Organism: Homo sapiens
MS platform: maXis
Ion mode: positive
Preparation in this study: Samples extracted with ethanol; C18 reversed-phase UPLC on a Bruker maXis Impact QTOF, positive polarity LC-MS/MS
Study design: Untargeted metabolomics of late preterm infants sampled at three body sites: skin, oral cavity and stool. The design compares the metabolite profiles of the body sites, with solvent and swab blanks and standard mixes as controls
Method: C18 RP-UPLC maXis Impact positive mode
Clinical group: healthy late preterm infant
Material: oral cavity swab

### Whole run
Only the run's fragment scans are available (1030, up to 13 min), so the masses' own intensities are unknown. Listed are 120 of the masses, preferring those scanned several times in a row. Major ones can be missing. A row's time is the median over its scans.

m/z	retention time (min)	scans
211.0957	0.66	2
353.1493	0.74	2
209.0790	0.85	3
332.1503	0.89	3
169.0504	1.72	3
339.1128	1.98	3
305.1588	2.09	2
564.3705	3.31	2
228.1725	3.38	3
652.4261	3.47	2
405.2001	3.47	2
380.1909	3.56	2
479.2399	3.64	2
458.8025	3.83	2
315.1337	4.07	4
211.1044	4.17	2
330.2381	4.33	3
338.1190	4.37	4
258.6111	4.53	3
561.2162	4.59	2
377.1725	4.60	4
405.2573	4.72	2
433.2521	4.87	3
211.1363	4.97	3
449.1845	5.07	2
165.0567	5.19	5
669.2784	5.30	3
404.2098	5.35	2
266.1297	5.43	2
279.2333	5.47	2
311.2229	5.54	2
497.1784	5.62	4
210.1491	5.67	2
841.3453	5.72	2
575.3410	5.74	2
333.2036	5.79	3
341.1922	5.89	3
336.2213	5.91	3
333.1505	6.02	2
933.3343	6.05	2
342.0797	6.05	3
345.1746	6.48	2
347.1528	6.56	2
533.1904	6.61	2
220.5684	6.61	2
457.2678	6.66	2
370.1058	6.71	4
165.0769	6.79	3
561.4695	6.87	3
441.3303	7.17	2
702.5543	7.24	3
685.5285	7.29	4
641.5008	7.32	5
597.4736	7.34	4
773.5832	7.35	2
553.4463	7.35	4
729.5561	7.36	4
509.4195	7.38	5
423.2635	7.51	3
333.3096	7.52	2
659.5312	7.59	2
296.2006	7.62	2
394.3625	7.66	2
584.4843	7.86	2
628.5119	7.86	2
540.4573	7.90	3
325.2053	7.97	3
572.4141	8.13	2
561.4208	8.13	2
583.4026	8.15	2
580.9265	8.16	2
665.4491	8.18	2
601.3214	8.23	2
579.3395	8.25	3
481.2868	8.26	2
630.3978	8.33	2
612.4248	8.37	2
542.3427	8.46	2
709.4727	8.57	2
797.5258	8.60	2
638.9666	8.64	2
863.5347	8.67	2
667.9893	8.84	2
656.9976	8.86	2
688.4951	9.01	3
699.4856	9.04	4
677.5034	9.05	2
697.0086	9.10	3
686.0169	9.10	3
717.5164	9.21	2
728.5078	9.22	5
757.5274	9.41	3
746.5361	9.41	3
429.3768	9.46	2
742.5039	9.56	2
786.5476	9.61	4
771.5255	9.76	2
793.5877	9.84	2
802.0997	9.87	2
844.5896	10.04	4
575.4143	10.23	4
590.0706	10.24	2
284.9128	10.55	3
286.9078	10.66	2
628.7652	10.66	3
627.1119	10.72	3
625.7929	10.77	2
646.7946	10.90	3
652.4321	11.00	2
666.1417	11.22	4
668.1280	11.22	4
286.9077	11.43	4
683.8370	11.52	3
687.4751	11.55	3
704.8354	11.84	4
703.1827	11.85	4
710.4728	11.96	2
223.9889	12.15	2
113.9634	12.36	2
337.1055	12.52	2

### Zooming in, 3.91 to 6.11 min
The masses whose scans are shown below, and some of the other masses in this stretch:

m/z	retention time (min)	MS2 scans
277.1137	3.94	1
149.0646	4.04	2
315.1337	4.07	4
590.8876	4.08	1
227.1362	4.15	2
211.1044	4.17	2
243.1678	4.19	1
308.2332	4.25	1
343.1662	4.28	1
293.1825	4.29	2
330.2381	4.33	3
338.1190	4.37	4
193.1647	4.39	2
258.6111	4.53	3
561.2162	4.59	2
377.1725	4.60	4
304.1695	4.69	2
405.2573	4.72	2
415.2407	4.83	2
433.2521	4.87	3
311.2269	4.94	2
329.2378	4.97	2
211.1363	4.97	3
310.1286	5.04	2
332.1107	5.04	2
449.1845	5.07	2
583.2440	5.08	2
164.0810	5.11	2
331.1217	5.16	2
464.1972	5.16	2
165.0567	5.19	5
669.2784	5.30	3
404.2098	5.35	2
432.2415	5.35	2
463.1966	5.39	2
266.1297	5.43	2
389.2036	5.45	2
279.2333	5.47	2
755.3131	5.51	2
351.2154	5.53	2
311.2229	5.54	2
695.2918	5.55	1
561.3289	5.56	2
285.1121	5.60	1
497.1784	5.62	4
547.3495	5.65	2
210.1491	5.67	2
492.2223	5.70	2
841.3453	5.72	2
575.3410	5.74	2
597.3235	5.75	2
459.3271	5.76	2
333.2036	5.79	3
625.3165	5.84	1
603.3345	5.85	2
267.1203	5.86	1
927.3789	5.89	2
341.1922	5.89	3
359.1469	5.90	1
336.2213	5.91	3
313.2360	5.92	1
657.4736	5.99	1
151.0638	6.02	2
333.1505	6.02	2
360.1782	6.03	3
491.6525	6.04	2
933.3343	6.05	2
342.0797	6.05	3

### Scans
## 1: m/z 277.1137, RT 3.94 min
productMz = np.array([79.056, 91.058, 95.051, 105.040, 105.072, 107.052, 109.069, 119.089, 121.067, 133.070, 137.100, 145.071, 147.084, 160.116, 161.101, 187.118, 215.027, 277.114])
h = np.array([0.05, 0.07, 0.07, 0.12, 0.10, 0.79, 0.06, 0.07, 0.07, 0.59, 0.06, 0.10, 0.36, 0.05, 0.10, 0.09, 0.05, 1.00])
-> Losses from the precursor: C5H8O4 to 145.071. Low-mass fragments fit 79.056 C6H7+. No formula scored well. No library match.

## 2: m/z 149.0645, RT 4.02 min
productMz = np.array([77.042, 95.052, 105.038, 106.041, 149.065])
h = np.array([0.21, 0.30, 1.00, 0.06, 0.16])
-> Formula candidates: C6H13O2S+, score 0.36. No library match.

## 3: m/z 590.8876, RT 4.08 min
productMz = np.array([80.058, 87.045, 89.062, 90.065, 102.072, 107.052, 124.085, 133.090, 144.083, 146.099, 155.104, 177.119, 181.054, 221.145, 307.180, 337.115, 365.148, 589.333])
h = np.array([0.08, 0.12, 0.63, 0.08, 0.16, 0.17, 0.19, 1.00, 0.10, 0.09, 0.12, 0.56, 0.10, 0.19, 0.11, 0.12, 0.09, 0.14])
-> Low-mass fragments fit 87.045 C4H7O2+. No formula scored well. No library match.

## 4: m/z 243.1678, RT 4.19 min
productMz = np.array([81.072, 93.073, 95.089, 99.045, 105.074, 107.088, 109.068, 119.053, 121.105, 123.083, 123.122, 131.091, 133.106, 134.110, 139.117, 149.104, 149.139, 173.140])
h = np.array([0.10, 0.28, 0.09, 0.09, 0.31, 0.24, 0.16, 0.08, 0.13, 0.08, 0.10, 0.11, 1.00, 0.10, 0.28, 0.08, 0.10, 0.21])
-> Low-mass fragments fit 149.139 C5H17N4O+. No formula scored well. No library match.

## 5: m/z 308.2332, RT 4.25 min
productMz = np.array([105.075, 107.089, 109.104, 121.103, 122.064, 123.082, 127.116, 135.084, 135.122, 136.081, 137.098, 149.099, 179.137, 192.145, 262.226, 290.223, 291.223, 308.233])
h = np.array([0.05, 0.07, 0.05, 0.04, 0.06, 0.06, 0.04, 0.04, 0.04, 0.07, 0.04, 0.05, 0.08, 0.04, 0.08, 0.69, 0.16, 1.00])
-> Losses from the precursor: H2O to 290.223, CH2O2 to 262.226. Low-mass fragments fit 123.082 C8H11O+, 121.103 C9H13+. Formula candidates: C17H30N3O2+, score 0.49. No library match.

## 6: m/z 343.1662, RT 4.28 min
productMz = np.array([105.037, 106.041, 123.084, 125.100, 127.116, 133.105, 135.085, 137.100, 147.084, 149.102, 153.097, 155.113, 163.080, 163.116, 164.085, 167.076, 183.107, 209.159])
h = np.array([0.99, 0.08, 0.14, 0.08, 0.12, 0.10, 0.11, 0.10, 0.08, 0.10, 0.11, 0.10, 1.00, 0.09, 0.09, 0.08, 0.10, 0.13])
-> No formula scored well. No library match.

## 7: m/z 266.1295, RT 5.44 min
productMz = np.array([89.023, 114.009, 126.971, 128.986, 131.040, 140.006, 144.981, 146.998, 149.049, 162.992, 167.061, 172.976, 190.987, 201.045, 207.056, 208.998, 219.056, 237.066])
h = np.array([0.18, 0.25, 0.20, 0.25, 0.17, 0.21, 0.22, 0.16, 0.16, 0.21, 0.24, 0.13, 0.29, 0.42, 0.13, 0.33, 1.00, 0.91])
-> Losses from the precursor: C3H9N to 207.056. Low-mass fragments fit 89.023 C3H5O3+. No formula scored well. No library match.

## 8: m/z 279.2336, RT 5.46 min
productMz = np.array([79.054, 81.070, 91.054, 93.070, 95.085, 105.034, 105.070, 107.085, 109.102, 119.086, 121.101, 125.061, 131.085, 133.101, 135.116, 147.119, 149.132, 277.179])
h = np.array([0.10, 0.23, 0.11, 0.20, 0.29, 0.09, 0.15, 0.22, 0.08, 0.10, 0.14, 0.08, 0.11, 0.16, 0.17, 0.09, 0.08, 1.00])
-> Best ion formula, uncertain: C18H31O2+. (p = 0.78).
Fragment ions: 79.054 C6H7+; 81.070 C6H9+ loss of C12H22O2; 91.054 C7H7+ loss of C11H24O2; 93.070 C7H9+ loss of C11H22O2; 95.085 C7H11+ loss of C11H20O2; 105.034 C7H5O+; 105.070 C8H9+ loss of C10H22O2; 107.085 C8H11+ loss of C10H20O2; 109.102 C8H13+ loss of C10H18O2; 119.086 C9H11+ loss of C9H20O2; 121.101 C9H13+ loss of C9H18O2; 125.061 C7H9O2+ loss of C11H22; 131.085 C10H11+; 133.101 C10H13+ loss of C8H18O2; 135.116 C10H15+ loss of C8H16O2; 149.132 C11H17+ loss of C7H14O2

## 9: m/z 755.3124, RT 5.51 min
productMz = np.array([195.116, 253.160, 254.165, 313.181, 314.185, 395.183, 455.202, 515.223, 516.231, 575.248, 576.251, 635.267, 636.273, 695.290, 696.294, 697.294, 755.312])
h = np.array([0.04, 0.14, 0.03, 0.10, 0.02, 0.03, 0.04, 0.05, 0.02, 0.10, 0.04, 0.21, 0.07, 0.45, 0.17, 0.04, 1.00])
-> Losses from the precursor: C2H4O2 to 695.290, C6H12O6 to 575.248. No formula scored well. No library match.

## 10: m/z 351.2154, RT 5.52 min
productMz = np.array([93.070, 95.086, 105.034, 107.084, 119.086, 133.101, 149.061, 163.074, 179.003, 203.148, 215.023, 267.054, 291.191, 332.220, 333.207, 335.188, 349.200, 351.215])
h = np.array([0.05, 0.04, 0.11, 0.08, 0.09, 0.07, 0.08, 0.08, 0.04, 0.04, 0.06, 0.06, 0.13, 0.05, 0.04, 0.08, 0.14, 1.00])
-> Best ion formula, uncertain: C20H31O5+. (p = 0.55).
Ranked candidates for C20H30O5 [M+H]+: C=C1CCC2C(C)(CO)C(O)CCC2(C)C1CCC1=C(O)COC1=O, p=0.06; CC1=C(CC=C2C(=O)OCC2O)C2(C)CCC(O)C(C)(CO)C2CC1, p=0.04; none of these, p=0.90
Fragment ions: 93.070 C7H9+; 95.086 C7H11+; 105.034 C7H5O+; 107.084 C8H11+; 119.086 C9H11+; 133.101 C10H13+; 149.061 C9H9O2+; 163.074 C10H11O2+ loss of C10H20O3; 333.207 C20H29O4+ loss of H2O; 335.188 C19H27O5+ loss of CH4; 351.215 C20H31O5+ (precursor)

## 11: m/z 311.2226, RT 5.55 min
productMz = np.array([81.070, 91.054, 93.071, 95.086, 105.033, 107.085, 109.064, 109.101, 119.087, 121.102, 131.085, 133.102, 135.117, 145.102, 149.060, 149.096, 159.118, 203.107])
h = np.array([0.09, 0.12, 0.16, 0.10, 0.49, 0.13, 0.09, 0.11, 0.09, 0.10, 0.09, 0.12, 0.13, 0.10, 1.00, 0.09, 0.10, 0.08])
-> Composition C18H31O4+; not identified further. A better scan would help confirm this. (p = 0.96).
Fragment ions: 81.070 C6H9+; 91.054 C7H7+; 93.071 C7H9+; 95.086 C7H11+; 105.033 C7H5O+; 107.085 C8H11+; 109.064 C7H9O+; 109.101 C8H13+; 119.087 C9H11+ loss of C9H20O4; 121.102 C9H13+ loss of C9H18O4; 131.085 C10H11+; 133.102 C10H13+ loss of C8H18O4; 135.117 C10H15+ loss of C8H16O4; 145.102 C11H13+; 149.060 C9H9O2+; 149.096 C10H13O+ loss of C8H18O3; 159.118 C12H15+

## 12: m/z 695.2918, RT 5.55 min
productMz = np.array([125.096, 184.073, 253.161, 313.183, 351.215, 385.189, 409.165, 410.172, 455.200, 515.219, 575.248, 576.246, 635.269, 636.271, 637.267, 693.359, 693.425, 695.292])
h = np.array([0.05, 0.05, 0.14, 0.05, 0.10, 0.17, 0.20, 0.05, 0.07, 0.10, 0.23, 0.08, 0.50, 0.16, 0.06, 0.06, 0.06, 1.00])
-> Likely formula C32H48O15 ([M+Na]+, ion C32H48NaO15+). (p = 0.78).
Fragment ions: 125.096 C8H13O+; 253.161 C18H21O+; 455.200 C24H32NaO7+; 515.219 C24H35O12+ loss of C8H13NaO3; 635.269 C30H44NaO13+ loss of C2H4O2; 695.292 C32H48NaO15+ (precursor)

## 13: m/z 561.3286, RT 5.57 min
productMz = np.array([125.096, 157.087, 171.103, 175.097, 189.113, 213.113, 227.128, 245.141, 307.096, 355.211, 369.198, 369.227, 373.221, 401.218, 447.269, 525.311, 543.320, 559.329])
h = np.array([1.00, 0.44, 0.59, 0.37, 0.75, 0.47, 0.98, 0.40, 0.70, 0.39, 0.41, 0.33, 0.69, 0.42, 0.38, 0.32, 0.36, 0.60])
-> Best ion formula, uncertain: C28H49O11+.
Fragment ions: 125.096 C8H13O+; 157.087 C8H13O3+; 171.103 C9H15O3+; 175.097 C8H15O4+; 189.113 C9H17O4+; 213.113 C11H17O4+; 227.128 C12H19O4+; 245.141 C12H21O5+; 307.096 C19H15O4+; 355.211 C19H31O6+; 369.227 C20H33O6+ loss of C8H16O5; 373.221 C19H33O7+ loss of C9H16O4; 401.218 C20H33O8+ loss of C8H16O3; 525.311 C28H45O9+ loss of 2 H2O; 543.320 C28H47O10+ loss of H2O

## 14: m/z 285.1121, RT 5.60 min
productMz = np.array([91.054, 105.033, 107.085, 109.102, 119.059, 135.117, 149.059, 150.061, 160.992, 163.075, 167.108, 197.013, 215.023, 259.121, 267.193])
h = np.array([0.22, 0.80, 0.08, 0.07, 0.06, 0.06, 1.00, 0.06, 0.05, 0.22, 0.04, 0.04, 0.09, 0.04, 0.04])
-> Likely formula C17H16O4 ([M+H]+, ion C17H17O4+). (p = 0.97).
Ranked candidates for C17H16O4 [M+H]+: 2-(2-phenylacetyl)oxyethyl benzoate, O=C(Cc1ccccc1)OCCOC(=O)c1ccccc1, p=0.46; none of these, p=0.54
Fragment ions: 91.054 C7H7+ loss of C10H10O4; 105.033 C7H5O+ loss of C10H12O3; 107.085 C8H11+ loss of C9H6O4; 149.059 C9H9O2+ loss of C8H8O2; 163.075 C10H11O2+ loss of C7H6O2

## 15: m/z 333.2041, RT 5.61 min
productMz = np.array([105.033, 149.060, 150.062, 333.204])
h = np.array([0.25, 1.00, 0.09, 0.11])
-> Best ion formula, uncertain: C20H29O4+. A better scan would help confirm this. (p = 0.81).
Fragment ions: 105.033 C7H5O+; 149.060 C9H9O2+ loss of C11H20O2; 333.204 C20H29O4+ (precursor)

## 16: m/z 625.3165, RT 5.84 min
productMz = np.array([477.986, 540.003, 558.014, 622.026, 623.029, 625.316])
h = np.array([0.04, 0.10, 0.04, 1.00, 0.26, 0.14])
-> Best ion formula, uncertain: C30H50NaO12+. A better scan would help confirm this. Much of the strong signal is not assigned to this ion.

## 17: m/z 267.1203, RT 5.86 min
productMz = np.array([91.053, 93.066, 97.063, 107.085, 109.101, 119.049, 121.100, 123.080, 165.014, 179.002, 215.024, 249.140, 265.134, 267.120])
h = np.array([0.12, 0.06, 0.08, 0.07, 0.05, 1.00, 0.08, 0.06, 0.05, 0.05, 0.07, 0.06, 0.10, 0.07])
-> Composition C14H19O5+; not identified further. (p = 0.98).
Fragment ions: 91.053 C7H7+ loss of C7H12O5; 107.085 C8H11+ loss of C6H8O5; 109.101 C8H13+ loss of C6H6O5; 119.049 C8H7O+ loss of C6H12O4; 121.100 C9H13+ loss of C5H6O5; 123.080 C8H11O+ loss of C6H8O4

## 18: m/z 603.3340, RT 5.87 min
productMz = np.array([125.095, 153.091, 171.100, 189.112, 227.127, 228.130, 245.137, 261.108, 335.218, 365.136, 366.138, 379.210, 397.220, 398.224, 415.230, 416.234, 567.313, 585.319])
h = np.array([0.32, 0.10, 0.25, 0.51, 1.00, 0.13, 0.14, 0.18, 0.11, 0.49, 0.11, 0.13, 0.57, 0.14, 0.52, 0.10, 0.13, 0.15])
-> Best ion formula, uncertain: C30H51O12+. This ion alone may not settle the call. (p = 0.89).
Fragment ions: 125.095 C8H13O+; 153.091 C9H13O2+; 171.100 C9H15O3+; 189.112 C9H17O4+; 227.127 C12H19O4+; 245.137 C12H21O5+; 379.210 C21H31O6+; 397.220 C21H33O7+; 415.230 C21H35O8+ loss of C9H16O4; 567.313 C30H47O10+ loss of 2 H2O

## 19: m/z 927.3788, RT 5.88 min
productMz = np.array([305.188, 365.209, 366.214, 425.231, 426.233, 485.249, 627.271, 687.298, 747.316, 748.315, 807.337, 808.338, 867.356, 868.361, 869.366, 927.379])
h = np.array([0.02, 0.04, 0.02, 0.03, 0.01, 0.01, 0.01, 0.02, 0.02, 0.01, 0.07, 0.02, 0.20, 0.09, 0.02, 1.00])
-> Losses from the precursor: C2H4O2 to 867.356, C6H12O6 to 747.316. No formula scored well. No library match.

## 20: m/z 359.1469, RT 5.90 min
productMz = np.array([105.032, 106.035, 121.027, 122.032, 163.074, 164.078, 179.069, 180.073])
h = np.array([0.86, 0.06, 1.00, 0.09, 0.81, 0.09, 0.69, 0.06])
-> Likely formula C20H22O6 ([M+H]+, ion C20H23O6+). (p = 0.84). Class: Benzene and substituted derivatives. A better scan would help confirm this.
Fragment ions: 105.032 C7H5O+; 121.027 C7H5O2+; 163.074 C10H11O2+ loss of C10H12O4; 179.069 C10H11O3+ loss of C10H12O3

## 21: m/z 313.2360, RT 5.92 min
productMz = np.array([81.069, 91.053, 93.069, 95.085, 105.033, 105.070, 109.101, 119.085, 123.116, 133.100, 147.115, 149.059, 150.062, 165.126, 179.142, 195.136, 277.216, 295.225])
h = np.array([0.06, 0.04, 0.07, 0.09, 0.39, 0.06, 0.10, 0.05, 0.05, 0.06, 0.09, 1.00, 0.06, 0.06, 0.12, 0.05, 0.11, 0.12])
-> Composition C18H33O4+; not identified further. A better scan would help confirm this. (p = 0.95).
Fragment ions: 81.069 C6H9+; 91.053 C7H7+; 93.069 C7H9+; 95.085 C7H11+; 105.033 C7H5O+; 105.070 C8H9+; 109.101 C8H13+; 119.085 C9H11+; 123.116 C9H15+ loss of C9H18O4; 133.100 C10H13+; 147.115 C11H15+; 149.059 C9H9O2+; 165.126 C11H17O+ loss of C7H16O3; 179.142 C12H19O+ loss of C6H14O3; 195.136 C12H19O2+ loss of C6H14O2; 277.216 C18H29O2+ loss of 2 H2O; 295.225 C18H31O3+ loss of H2O

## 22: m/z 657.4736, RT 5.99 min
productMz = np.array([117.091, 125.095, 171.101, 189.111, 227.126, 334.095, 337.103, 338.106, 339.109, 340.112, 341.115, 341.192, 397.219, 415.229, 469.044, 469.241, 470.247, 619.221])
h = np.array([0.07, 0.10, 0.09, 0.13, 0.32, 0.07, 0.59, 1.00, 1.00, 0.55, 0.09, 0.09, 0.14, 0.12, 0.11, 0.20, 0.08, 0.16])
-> Best ion formula, uncertain: C33H69O12+. The call may need more than this one scan.

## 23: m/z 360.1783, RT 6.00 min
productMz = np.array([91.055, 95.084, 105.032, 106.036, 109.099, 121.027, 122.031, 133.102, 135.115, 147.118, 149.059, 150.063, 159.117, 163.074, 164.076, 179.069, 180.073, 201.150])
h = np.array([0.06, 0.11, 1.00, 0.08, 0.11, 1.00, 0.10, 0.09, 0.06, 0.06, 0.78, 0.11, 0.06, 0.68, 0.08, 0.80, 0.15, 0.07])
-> Composition C20H26NO5+; not identified further. A better scan would help confirm this. (p = 0.92).
Fragment ions: 91.055 C7H7+; 105.032 C7H5O+; 121.027 C7H5O2+; 133.102 C10H13+; 147.118 C11H15+; 149.059 C9H9O2+; 159.117 C12H15+; 163.074 C10H11O2+ loss of C10H15NO3; 179.069 C10H11O3+ loss of C10H15NO2; 201.150 C11H21O3+ loss of C9H5NO2

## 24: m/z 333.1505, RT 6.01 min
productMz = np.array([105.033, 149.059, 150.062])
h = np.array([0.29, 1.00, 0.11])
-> Tentatively Diethylene glycol dibenzoate, O=C(OCCOCCOC(=O)c1ccccc1)c1ccccc1 (C18H18O5, [M+NH4]+). What was isolated is the M+1 isotope of that ion. (p = 0.56)

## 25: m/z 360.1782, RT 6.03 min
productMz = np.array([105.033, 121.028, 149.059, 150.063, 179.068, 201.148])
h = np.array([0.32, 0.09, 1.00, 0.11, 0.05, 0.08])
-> Composition C20H26NO5+; not identified further. A better scan would help confirm this. (p = 0.93).
Fragment ions: 105.033 C7H5O+; 121.028 C7H5O2+; 149.059 C9H9O2+; 201.148 C11H21O3+ loss of C9H5NO2

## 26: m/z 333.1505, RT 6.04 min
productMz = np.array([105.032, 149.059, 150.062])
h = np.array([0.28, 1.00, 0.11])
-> Tentatively Diethylene glycol dibenzoate, O=C(OCCOCCOC(=O)c1ccccc1)c1ccccc1 (C18H18O5, [M+NH4]+). What was isolated is the M+1 isotope of that ion. (p = 0.68)

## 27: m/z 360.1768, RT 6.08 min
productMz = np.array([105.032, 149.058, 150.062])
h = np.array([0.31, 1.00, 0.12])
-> Best ion formula, uncertain: C20H26NO5+. A better scan would help confirm this. (p = 0.80).
Fragment ions: 105.032 C7H5O+; 149.058 C9H9O2+

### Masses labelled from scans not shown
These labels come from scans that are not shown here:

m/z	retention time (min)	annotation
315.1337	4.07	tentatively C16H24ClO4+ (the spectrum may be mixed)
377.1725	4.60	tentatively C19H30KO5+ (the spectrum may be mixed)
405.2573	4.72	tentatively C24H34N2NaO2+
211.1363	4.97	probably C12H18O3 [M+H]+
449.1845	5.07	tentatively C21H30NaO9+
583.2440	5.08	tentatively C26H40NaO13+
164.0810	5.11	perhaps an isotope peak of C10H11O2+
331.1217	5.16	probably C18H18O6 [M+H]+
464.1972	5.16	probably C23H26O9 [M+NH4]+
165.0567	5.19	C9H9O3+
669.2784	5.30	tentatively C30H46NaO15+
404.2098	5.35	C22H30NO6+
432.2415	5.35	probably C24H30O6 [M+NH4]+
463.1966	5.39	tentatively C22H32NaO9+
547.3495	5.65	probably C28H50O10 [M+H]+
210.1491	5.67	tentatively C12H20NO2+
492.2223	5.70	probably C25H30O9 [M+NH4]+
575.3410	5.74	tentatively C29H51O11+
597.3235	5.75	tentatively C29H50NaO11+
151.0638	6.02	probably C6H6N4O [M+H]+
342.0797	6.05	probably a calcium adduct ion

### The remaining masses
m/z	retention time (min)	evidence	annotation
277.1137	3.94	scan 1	unassigned
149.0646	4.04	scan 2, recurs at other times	unassigned (perhaps background, or a peak's tail)
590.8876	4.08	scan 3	unassigned
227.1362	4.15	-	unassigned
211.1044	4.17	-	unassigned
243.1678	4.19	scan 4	unassigned
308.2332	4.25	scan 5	unassigned
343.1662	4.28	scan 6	unassigned
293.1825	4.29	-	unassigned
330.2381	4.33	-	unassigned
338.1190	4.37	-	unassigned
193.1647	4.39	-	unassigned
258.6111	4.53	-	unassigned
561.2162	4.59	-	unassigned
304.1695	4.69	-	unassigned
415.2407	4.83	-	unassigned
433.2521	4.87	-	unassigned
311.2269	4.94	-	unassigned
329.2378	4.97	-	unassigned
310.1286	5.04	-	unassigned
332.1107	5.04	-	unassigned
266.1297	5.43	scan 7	unassigned
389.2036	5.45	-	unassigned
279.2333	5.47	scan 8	tentatively C18H31O2+
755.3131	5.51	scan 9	unassigned
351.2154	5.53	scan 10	tentatively C20H31O5+
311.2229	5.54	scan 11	probably C18H31O4+
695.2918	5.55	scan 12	probably C32H48O15 [M+Na]+
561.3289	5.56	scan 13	tentatively C28H49O11+
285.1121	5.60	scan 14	probably C17H16O4 [M+H]+
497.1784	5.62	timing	probably [M+Na]+ of the molecule that gives 492.2223 (C25H30O9)
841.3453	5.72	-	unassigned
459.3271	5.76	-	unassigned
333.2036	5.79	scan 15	tentatively C20H29O4+
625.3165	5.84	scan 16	tentatively C30H50NaO12+ (the spectrum may be mixed)
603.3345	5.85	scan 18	tentatively C30H51O12+
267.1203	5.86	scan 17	C14H19O5+
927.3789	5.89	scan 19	unassigned
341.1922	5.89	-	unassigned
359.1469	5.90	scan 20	probably C20H22O6 [M+H]+
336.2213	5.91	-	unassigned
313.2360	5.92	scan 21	probably C18H33O4+
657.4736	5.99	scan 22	tentatively C33H69O12+
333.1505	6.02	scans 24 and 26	perhaps an isotope peak of C18H22NO5+
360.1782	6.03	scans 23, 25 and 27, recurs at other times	probably C20H26NO5+ (perhaps background, or a peak's tail)
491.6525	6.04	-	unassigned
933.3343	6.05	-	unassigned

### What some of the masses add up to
- At 5.70 min, 2 masses probably come from one molecule, C25H30O9: 492.2223 [M+NH4]+ and 497.1784 [M+Na]+.